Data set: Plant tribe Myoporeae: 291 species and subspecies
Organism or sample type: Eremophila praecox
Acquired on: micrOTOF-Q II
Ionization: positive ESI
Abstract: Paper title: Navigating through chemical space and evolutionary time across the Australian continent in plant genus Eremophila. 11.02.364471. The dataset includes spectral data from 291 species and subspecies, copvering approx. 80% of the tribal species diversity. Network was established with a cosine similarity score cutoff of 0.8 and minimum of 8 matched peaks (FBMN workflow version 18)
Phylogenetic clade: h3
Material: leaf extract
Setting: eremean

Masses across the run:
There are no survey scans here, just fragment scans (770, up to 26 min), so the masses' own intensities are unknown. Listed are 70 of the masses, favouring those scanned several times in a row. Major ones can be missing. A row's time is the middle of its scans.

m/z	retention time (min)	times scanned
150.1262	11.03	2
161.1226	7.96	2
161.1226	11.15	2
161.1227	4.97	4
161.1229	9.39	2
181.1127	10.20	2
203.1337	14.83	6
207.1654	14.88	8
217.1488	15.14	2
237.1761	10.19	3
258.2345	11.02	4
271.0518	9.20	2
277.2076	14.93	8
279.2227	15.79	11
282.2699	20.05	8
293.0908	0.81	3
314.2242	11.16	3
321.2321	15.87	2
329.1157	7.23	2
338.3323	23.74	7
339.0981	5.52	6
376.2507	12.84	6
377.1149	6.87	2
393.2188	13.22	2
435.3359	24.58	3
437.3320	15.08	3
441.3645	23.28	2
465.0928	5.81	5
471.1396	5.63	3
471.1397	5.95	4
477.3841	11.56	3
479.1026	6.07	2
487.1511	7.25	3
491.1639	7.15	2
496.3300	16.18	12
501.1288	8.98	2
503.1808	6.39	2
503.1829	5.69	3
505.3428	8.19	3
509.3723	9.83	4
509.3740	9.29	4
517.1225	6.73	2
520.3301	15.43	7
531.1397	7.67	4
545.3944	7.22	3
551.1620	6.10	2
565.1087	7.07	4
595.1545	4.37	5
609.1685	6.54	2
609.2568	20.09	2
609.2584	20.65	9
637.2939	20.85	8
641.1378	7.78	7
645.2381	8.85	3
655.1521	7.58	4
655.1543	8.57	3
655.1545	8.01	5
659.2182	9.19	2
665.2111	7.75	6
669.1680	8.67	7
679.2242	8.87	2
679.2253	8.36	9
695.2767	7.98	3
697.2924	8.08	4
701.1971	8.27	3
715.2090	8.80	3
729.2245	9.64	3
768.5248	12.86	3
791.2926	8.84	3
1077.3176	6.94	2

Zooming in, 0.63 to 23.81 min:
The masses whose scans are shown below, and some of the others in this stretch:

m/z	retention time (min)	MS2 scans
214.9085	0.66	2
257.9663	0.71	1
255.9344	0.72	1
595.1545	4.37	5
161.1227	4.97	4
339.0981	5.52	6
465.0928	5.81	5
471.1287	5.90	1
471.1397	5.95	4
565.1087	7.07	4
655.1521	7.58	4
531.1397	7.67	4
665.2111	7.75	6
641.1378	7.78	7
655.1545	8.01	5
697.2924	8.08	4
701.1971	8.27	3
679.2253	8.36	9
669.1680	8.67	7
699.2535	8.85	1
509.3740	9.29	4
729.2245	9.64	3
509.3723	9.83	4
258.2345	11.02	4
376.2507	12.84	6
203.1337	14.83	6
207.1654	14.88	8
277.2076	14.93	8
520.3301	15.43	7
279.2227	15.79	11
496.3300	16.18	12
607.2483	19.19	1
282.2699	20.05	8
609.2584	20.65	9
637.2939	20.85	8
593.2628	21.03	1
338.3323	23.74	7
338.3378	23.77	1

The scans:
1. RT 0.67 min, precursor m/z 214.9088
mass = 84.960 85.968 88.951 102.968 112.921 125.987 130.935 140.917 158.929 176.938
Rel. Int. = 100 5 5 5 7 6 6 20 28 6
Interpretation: Reads as inorganic or metal-containing ion. Confidence 0.80.

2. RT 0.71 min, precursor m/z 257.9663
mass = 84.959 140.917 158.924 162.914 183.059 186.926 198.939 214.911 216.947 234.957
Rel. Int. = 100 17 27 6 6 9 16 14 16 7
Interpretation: Reads as inorganic or metal-containing ion. Confidence 0.80.

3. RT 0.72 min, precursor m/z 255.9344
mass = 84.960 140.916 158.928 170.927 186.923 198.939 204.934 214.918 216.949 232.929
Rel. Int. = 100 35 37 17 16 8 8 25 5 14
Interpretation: Reads as inorganic or metal-containing ion. Confidence 0.80.

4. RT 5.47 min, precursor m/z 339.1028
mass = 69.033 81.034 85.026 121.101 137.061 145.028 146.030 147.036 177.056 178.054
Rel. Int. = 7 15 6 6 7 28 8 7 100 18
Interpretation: Tentative composition C16H19O8+. A better scan would help confirm this. Confidence 0.72.
Peak assignments:
  69.033: C4H5O+
  81.034: C5H5O+
  121.101: C9H13+
  137.061: C8H9O2+
  145.028: C9H5O2+
  177.056: C10H9O3+

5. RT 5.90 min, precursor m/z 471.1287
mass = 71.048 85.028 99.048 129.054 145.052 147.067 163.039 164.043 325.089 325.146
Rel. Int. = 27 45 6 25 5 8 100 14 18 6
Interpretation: Reads as metal adduct ion. Confidence 0.58.

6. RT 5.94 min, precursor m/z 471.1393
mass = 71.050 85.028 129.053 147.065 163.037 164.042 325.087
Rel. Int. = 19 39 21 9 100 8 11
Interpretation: Reads as metal adduct ion. Confidence 0.58.

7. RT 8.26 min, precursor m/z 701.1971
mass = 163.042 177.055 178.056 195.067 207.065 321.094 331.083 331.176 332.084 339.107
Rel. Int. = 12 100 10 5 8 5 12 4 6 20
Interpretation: Tentative composition C32H38NaO16+. This ion alone may not settle the call. Confidence 0.75.
Peak assignments:
  177.055: C10H9O3+
  195.067: C10H11O4+
  207.065: C11H11O4+
  331.176: C16H27O7+

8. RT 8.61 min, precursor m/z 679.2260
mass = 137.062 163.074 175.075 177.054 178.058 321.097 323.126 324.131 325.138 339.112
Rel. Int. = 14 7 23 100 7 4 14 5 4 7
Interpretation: Tentative composition C32H39O16+. Confidence 0.78. Likely class: Cinnamic acids and derivatives.
Peak assignments:
  163.074: C10H11O2+
  175.075: C11H11O2+
  177.054: C10H9O3+
  321.097: C16H17O7+
  323.126: C20H19O4+

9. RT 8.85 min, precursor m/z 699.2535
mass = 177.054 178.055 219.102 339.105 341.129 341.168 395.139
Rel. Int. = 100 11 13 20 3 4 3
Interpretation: Tentative composition C32H43O17+. Confidence 0.57.
Peak assignments:
  177.054: C10H9O3+
  219.102: C13H15O3+

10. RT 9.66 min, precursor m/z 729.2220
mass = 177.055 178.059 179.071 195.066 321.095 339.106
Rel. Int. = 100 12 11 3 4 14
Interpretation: Tentative composition C32H41O19+. Confidence 0.65.
Peak assignments:
  177.055: C10H9O3+
  179.071: C10H11O3+
  321.095: C16H17O7+
  339.106: C16H19O8+

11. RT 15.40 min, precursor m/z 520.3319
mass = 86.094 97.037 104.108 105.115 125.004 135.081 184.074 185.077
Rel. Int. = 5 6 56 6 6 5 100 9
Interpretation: Tentatively the lipid LPC 18:2 (C26H50NO7P, [M+H]+). Confidence 0.66.
Peak assignments:
  104.108: C5H14NO+
  135.081: C9H11O+

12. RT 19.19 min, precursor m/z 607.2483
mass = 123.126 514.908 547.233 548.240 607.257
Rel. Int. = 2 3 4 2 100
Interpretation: Tentative composition C32H40NaO10+. Confidence 0.55.

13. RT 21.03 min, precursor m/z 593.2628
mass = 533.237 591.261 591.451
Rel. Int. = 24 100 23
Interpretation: Tentative composition C31H37N4O8+. A better scan would help confirm this.

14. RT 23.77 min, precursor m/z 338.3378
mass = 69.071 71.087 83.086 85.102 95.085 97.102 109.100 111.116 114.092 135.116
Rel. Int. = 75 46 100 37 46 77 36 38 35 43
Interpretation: Tentative composition C22H44NO+. Confidence 0.80.
Peak assignments:
  69.071: C5H9+
  71.087: C5H11+
  83.086: C6H11+
  85.102: C6H13+
  95.085: C7H11+
  97.102: C7H13+
  109.100: C8H13+
  111.116: C8H15+
  114.092: C6H12NO+
  135.116: C10H15+

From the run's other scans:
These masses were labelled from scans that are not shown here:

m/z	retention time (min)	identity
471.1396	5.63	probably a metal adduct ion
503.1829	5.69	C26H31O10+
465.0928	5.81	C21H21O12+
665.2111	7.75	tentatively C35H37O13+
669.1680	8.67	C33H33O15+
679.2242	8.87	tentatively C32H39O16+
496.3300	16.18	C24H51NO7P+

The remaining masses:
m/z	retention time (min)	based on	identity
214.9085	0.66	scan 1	probably an inorganic or metal-containing ion
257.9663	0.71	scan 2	probably an inorganic or metal-containing ion
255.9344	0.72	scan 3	probably an inorganic or metal-containing ion
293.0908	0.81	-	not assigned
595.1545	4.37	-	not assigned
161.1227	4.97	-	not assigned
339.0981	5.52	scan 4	tentatively C16H19O8+
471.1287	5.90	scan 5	probably a metal adduct ion
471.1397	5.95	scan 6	probably a metal adduct ion
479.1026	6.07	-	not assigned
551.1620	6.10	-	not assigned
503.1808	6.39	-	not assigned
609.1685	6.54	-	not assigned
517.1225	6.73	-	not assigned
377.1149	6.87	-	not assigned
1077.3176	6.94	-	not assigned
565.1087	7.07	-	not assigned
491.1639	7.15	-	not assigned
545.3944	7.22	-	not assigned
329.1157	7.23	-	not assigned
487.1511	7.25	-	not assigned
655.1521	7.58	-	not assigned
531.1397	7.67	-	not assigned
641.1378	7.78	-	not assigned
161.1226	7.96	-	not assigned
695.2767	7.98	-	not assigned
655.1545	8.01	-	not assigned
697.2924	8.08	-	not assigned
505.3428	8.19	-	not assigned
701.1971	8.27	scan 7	tentatively C32H38NaO16+
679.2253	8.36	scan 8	tentatively C32H39O16+
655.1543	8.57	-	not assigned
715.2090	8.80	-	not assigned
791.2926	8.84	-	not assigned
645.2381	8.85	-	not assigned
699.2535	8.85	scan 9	tentatively C32H43O17+
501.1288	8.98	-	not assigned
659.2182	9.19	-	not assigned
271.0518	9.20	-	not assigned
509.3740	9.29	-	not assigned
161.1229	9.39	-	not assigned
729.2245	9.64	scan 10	tentatively C32H41O19+
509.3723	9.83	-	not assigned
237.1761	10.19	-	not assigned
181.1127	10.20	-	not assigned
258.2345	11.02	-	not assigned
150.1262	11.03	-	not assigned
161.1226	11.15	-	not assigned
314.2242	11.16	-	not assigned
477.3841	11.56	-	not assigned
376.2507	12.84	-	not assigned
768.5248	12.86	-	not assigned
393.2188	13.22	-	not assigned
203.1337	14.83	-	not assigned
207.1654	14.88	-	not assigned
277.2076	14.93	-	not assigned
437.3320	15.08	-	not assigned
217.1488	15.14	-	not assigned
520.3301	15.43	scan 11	tentatively LPC 18:2, C26H50NO7P [M+H]+
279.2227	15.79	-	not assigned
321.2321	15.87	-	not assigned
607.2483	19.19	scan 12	tentatively C32H40NaO10+
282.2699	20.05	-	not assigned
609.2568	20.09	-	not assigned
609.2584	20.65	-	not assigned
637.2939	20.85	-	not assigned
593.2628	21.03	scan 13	tentatively C31H37N4O8+
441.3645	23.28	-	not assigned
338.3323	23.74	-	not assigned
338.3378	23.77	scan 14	tentatively C22H44NO+
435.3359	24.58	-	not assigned